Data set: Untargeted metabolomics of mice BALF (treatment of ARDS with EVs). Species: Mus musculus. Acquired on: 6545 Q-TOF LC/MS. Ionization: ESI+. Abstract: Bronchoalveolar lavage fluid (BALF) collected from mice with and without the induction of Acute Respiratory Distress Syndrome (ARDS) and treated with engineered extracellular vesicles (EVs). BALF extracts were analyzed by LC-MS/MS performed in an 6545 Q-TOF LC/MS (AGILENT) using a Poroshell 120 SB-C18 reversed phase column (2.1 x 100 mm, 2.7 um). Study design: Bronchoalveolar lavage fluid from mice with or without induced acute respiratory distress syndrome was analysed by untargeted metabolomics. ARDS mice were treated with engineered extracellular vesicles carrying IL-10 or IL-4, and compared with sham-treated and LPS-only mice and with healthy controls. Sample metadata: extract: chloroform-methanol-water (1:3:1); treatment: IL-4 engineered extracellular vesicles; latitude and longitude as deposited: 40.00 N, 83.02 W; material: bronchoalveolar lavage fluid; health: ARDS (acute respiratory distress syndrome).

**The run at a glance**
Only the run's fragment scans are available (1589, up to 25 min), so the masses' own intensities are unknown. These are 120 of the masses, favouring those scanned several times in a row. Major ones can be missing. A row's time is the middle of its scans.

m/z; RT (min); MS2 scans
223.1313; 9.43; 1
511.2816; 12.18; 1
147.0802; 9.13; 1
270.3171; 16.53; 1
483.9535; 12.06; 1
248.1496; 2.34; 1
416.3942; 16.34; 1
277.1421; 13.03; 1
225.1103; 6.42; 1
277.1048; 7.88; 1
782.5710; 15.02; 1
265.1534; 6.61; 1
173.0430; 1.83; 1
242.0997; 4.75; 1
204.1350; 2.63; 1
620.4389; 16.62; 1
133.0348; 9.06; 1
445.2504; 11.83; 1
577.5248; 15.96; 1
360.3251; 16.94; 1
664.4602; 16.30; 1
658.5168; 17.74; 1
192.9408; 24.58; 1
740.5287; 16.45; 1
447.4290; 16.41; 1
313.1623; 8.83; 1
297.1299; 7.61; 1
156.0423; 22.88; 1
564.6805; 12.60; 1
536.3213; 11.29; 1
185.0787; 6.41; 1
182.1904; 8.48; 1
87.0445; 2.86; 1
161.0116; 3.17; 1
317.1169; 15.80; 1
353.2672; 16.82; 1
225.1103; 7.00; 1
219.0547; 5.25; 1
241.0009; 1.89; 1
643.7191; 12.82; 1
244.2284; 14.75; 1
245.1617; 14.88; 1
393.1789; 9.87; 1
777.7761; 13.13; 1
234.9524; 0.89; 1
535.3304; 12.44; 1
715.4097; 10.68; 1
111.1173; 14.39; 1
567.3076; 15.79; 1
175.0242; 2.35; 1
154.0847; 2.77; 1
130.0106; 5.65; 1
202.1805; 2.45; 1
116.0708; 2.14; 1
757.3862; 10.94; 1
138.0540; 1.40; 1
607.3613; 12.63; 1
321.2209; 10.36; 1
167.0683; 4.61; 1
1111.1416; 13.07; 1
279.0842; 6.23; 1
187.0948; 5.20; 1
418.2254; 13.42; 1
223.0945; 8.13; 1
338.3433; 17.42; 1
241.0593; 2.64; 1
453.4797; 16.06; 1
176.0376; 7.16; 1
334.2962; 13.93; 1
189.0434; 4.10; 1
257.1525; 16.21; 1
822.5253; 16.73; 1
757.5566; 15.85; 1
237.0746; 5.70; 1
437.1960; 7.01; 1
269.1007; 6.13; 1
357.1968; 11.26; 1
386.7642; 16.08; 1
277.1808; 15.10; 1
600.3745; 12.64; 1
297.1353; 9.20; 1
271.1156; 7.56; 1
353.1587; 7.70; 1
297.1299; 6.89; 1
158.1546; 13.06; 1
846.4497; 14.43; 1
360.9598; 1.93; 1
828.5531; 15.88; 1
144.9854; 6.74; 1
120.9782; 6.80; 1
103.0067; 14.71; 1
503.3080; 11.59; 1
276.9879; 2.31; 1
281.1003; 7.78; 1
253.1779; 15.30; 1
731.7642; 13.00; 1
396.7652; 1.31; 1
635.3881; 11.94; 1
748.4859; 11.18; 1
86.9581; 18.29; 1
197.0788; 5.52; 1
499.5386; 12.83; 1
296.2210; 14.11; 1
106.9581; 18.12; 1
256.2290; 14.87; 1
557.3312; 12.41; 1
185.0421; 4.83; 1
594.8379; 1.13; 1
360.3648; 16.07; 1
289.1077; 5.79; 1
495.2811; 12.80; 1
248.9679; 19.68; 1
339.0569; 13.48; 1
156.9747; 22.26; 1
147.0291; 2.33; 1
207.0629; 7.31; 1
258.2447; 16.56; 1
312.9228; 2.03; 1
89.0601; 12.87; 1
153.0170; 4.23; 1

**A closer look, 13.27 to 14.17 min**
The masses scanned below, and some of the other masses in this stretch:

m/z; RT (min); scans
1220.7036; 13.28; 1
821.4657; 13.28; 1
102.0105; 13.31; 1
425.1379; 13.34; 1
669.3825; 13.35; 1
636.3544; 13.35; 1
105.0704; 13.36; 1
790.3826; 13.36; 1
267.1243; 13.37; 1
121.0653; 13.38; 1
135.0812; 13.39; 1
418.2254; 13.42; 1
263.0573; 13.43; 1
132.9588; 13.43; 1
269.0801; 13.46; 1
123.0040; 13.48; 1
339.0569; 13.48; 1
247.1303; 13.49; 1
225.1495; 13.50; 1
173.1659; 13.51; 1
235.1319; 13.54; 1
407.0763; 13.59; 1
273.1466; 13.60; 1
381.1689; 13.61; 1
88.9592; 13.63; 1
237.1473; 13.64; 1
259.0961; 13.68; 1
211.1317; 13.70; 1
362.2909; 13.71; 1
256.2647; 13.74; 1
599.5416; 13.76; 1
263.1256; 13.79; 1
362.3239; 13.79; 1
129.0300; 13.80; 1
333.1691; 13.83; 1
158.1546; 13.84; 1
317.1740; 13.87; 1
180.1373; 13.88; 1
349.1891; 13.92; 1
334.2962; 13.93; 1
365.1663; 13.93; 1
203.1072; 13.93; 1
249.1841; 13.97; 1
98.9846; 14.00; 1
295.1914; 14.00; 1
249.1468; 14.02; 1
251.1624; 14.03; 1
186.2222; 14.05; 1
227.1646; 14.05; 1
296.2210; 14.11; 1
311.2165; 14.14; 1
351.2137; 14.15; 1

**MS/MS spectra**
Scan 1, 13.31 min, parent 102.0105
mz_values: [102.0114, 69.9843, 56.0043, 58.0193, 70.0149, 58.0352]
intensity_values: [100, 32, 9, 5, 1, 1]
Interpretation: Neutral losses: CH4O to 69.9843, CO2 to 58.0193, CH2O2 to 56.0043. Formula: undetermined. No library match.

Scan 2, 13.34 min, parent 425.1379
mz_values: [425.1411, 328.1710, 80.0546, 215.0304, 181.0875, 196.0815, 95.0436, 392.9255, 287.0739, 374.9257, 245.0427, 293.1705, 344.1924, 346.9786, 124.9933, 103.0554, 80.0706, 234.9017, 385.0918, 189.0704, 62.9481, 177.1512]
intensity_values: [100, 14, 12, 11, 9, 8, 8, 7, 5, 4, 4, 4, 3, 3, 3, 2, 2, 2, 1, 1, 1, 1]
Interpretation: Tentative composition C22H26KO6+. This ion alone may not settle the call.

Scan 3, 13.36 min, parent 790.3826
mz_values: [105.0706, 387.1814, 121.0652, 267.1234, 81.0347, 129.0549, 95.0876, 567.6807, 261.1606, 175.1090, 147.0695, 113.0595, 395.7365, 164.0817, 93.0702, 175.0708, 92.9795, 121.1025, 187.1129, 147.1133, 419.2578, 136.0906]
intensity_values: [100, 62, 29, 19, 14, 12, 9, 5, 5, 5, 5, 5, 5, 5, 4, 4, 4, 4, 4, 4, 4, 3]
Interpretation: Formula: undetermined. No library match.

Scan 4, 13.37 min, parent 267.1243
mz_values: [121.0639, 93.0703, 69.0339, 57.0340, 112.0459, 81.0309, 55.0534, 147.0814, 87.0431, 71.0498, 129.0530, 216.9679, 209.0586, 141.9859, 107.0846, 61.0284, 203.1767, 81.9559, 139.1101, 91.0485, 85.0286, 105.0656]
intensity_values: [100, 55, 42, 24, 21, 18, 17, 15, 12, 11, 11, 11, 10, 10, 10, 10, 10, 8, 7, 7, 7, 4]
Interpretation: Composition C14H19O5+; not identified further. Estimated probability 1.00.
Assigned peaks: 55.0534 = C4H7+; 57.0340 = C3H5O+; 61.0284 = C2H5O2+; 69.0339 = C4H5O+; 71.0498 = C4H7O+; 85.0286 = C4H5O2+; 87.0431 = C4H7O2+; 93.0703 = C7H9+; 121.0639 = C8H9O+; 147.0814 = C10H11O+
Possible structures for C14H20O6 [M+H-H2O]+ (probability): Cc1ccc(C2OC(CO)C(O)C(C(O)CO)O2)cc1: 6%; Cc1ccc(C2OCC(O)C(C(O)C(O)CO)O2)cc1: 6%; other: 88%

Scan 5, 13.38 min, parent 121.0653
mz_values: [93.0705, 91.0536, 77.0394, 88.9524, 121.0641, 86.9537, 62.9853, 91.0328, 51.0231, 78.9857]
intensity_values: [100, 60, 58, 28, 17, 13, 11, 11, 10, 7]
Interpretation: Composition C8H9O+; not identified further. Estimated probability 1.00. Class: Benzene and substituted derivatives.
Assigned peaks: 51.0231 = C4H3+ (loss of C4H6O); 77.0394 = C6H5+ (loss of C2H4O); 91.0536 = C7H7+ (loss of CH2O); 93.0705 = C7H9+ (loss of CO); 121.0641 = precursor

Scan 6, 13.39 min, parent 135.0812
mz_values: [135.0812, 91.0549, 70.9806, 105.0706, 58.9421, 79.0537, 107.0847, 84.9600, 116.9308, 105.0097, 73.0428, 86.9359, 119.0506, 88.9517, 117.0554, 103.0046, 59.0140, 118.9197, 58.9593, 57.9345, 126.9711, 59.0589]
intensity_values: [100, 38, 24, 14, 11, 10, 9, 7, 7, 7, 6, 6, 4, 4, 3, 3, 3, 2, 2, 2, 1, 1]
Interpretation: C9H11O+; most likely C9H10O as [M+H]+. No structure assigned. Estimated probability 0.79.
Assigned peaks: 79.0537 = C6H7+ (loss of C3H4O); 91.0549 = C7H7+ (loss of C2H4O); 105.0706 = C8H9+ (loss of CH2O); 107.0847 = C8H11+ (loss of CO); 119.0506 = C8H7O+ (loss of CH4); 135.0812 = precursor

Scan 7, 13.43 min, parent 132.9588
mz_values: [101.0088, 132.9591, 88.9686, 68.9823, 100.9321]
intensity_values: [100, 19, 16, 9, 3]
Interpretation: Reads as inorganic or metal-containing ion. A better scan would help confirm this. Estimated probability 0.66.

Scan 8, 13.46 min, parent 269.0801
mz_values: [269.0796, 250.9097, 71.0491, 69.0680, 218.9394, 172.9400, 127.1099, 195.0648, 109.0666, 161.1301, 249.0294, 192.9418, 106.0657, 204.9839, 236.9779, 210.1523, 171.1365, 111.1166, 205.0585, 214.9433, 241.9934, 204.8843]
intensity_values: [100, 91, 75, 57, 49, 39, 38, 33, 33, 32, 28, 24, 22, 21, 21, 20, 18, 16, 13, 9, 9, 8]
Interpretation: Formula: undetermined. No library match.

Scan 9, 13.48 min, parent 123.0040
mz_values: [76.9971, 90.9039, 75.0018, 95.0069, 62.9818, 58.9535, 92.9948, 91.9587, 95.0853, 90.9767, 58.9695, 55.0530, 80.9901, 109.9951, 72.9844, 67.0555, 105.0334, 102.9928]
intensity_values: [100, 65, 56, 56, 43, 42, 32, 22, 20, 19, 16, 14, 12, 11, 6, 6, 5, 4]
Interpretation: Reads as inorganic or metal-containing ion. A better scan would help confirm this. Estimated probability 0.68.

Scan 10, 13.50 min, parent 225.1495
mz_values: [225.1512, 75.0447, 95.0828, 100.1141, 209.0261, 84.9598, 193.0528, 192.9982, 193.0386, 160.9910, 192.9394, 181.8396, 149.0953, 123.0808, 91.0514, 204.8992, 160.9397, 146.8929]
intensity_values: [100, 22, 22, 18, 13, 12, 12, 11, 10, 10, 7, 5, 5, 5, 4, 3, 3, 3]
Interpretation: Tentative composition C13H21O3+.

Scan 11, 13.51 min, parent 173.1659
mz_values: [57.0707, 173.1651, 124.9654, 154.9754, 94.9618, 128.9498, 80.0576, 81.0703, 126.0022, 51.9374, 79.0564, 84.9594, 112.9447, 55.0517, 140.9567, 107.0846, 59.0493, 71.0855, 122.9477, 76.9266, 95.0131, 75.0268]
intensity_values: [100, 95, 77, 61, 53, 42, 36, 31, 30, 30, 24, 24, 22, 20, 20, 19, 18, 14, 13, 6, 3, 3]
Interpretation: Tentative composition C9H21N2O+. A better scan would help confirm this. Some main peaks are unassigned, so the spectrum may be mixed.

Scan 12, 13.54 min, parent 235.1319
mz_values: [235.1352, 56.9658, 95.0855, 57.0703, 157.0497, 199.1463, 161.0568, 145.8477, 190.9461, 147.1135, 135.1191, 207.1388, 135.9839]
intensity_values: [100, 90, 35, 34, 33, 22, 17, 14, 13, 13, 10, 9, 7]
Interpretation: Formula: undetermined. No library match.

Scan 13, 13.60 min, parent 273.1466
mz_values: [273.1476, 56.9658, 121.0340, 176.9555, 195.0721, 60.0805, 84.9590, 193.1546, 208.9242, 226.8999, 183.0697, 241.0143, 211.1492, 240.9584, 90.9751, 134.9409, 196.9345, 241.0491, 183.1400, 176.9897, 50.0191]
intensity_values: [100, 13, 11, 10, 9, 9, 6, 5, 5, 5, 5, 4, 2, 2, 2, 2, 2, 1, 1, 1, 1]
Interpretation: Tentative composition C15H22NaO3+. This ion alone may not settle the call.

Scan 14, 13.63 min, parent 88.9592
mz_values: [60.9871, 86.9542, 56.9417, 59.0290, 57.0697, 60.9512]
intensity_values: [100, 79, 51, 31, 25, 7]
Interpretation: Reads as inorganic or metal-containing ion. Estimated probability 0.80.

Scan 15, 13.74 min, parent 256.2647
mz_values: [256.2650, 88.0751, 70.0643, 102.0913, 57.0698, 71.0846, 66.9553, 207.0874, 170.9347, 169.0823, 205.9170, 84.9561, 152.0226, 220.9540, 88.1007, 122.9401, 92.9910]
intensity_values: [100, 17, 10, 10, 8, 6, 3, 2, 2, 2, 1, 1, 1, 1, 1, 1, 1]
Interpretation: Tentatively 4-Dodecylmorpholine, CCCCCCCCCCCCN1CCOCC1 or a related isomer (C16H33NO, [M+H]+). Estimated probability 0.57. Class: Organonitrogen compounds.
Assigned peaks: 57.0698 = C4H9+; 70.0643 = C4H8N+; 71.0846 = C5H11+; 88.0751 = C4H10NO+; 102.0913 = C5H12NO+; 256.2650 = precursor

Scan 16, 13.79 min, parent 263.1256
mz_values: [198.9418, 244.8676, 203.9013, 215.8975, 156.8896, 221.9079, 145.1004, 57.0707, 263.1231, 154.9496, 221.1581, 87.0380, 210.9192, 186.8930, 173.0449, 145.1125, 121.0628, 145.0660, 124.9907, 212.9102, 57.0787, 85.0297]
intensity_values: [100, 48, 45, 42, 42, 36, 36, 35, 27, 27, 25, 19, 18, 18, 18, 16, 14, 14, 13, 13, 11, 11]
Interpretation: Formula: undetermined. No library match.

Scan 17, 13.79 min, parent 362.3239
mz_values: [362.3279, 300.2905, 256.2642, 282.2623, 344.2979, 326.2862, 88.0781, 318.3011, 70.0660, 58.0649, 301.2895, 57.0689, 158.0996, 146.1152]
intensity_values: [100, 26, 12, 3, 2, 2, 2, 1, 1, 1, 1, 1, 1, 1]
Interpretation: C20H44NO4+; most likely C20H43NO4 as [M+H]+. No structure assigned. Estimated probability 0.84. Class: Organonitrogen compounds.
Assigned peaks: 58.0649 = C3H8N+; 70.0660 = C4H8N+; 256.2642 = C16H34NO+; 300.2905 = C18H38NO2+ (loss of C2H6O2); 318.3011 = C18H40NO3+ (loss of C2H4O); 362.3279 = precursor
Possible structures for C20H43NO4 [M+H]+ (probability): CCCCCCCCCCCCN(CCOCCO)CCOCCO: 36%; other: 64%

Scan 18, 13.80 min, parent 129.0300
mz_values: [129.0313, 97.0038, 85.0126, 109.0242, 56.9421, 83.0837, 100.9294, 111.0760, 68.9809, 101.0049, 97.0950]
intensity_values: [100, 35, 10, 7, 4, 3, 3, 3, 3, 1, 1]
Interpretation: Neutral losses: HF to 109.0242, CH4O to 97.0038. Ranked ion formulas (unconfirmed): C4H5N2O3+ 0.08. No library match.

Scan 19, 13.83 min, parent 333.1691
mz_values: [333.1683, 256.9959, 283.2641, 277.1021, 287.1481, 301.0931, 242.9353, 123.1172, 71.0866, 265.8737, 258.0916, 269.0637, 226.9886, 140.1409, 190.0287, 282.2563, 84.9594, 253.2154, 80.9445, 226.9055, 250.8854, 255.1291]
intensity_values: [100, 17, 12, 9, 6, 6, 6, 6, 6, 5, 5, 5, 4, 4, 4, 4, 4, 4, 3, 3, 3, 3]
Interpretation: Formula: undetermined. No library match.

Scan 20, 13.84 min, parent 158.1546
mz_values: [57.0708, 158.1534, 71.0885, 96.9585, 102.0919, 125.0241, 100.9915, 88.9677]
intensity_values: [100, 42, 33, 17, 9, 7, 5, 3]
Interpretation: Composition C9H20NO+; not identified further. A better scan would help confirm this. Estimated probability 0.96.
Assigned peaks: 57.0708 = C4H9+; 102.0919 = C5H12NO+ (loss of C4H8); 158.1534 = precursor

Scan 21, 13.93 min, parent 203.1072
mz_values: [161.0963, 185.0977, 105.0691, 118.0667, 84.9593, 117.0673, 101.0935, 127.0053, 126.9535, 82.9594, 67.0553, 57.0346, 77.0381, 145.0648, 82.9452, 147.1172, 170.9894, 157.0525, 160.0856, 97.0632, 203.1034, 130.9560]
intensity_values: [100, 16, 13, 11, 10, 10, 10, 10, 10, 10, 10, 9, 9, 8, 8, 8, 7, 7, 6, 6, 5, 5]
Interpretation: Composition C13H15O2+; not identified further. Estimated probability 0.98.
Assigned peaks: 57.0346 = C3H5O+; 67.0553 = C5H7+; 77.0381 = C6H5+; 105.0691 = C8H9+ (loss of C5H6O2); 145.0648 = C10H9O+ (loss of C3H6O); 147.1172 = C11H15+ (loss of C2O2); 161.0963 = C11H13O+ (loss of C2H2O); 185.0977 = C13H13O+ (loss of H2O)
Possible structures for C13H14O2 [M+H]+ (probability): octadecanoyl-[ACP], C=C(C)C1Cc2cc(C(C)=O)ccc2O1: 10%; other: 90%

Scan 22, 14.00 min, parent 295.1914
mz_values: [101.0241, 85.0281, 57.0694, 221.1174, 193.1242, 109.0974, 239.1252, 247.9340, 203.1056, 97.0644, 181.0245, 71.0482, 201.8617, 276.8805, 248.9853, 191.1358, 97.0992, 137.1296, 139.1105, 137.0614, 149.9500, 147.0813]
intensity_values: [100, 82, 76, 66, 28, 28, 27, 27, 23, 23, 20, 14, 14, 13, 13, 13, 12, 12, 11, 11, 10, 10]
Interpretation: Composition C17H27O4+; not identified further. Estimated probability 1.00.
Assigned peaks: 57.0694 = C4H9+; 71.0482 = C4H7O+; 85.0281 = C4H5O2+; 97.0644 = C6H9O+; 101.0241 = C4H5O3+; 137.0614 = C8H9O2+; 147.0813 = C10H11O+; 193.1242 = C12H17O2+; 221.1174 = C13H17O3+ (loss of C4H10O)

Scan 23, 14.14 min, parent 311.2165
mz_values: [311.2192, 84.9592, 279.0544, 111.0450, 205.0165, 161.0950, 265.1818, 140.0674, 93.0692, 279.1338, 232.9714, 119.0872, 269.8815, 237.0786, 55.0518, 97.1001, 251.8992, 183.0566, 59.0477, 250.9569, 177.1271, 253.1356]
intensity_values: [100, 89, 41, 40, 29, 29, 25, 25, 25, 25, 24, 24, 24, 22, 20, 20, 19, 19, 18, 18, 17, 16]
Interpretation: Formula: undetermined. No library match.

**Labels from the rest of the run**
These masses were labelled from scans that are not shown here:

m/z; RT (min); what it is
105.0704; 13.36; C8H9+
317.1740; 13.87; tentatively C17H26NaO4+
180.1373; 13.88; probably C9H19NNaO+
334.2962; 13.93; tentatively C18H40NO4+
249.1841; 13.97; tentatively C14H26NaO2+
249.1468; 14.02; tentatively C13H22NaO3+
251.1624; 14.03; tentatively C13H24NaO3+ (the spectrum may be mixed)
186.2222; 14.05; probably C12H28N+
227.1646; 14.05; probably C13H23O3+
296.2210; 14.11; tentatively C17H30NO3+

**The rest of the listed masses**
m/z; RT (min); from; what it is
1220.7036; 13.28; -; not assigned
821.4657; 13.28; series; probably an ethoxylated polymer, in a series with steps of C2H4O
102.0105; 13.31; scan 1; not assigned
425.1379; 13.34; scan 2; tentatively C22H26KO6+
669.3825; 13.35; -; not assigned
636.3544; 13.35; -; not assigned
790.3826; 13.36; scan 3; not assigned
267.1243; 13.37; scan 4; C14H19O5+
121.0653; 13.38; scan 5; C8H9O+
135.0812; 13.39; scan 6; probably C9H10O [M+H]+
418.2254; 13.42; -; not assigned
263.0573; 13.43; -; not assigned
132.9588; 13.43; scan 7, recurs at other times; probably an inorganic or metal-containing ion (perhaps background, or a peak's tail)
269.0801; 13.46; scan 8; not assigned
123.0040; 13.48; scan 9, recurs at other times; probably an inorganic or metal-containing ion (perhaps background, or a peak's tail)
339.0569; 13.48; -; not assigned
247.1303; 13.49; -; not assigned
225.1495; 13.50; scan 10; tentatively C13H21O3+
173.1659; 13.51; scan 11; tentatively C9H21N2O+ (the spectrum may be mixed)
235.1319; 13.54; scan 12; not assigned
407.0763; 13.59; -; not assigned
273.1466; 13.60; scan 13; tentatively C15H22NaO3+
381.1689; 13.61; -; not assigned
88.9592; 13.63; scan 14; probably an inorganic or metal-containing ion
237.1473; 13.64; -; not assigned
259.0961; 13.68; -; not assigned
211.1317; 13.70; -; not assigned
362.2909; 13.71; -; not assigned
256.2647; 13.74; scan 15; tentatively 4-Dodecylmorpholine or an isomer, C16H33NO [M+H]+, usually a lab contaminant
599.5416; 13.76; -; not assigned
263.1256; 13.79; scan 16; not assigned
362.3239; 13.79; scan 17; probably C20H43NO4 [M+H]+
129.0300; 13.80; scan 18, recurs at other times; not assigned (perhaps background, or a peak's tail)
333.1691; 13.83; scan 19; not assigned
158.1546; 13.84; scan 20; probably C9H20NO+
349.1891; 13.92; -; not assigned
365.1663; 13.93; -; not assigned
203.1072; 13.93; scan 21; C13H15O2+
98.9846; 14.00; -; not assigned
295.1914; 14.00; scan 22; C17H27O4+
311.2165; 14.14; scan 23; not assigned
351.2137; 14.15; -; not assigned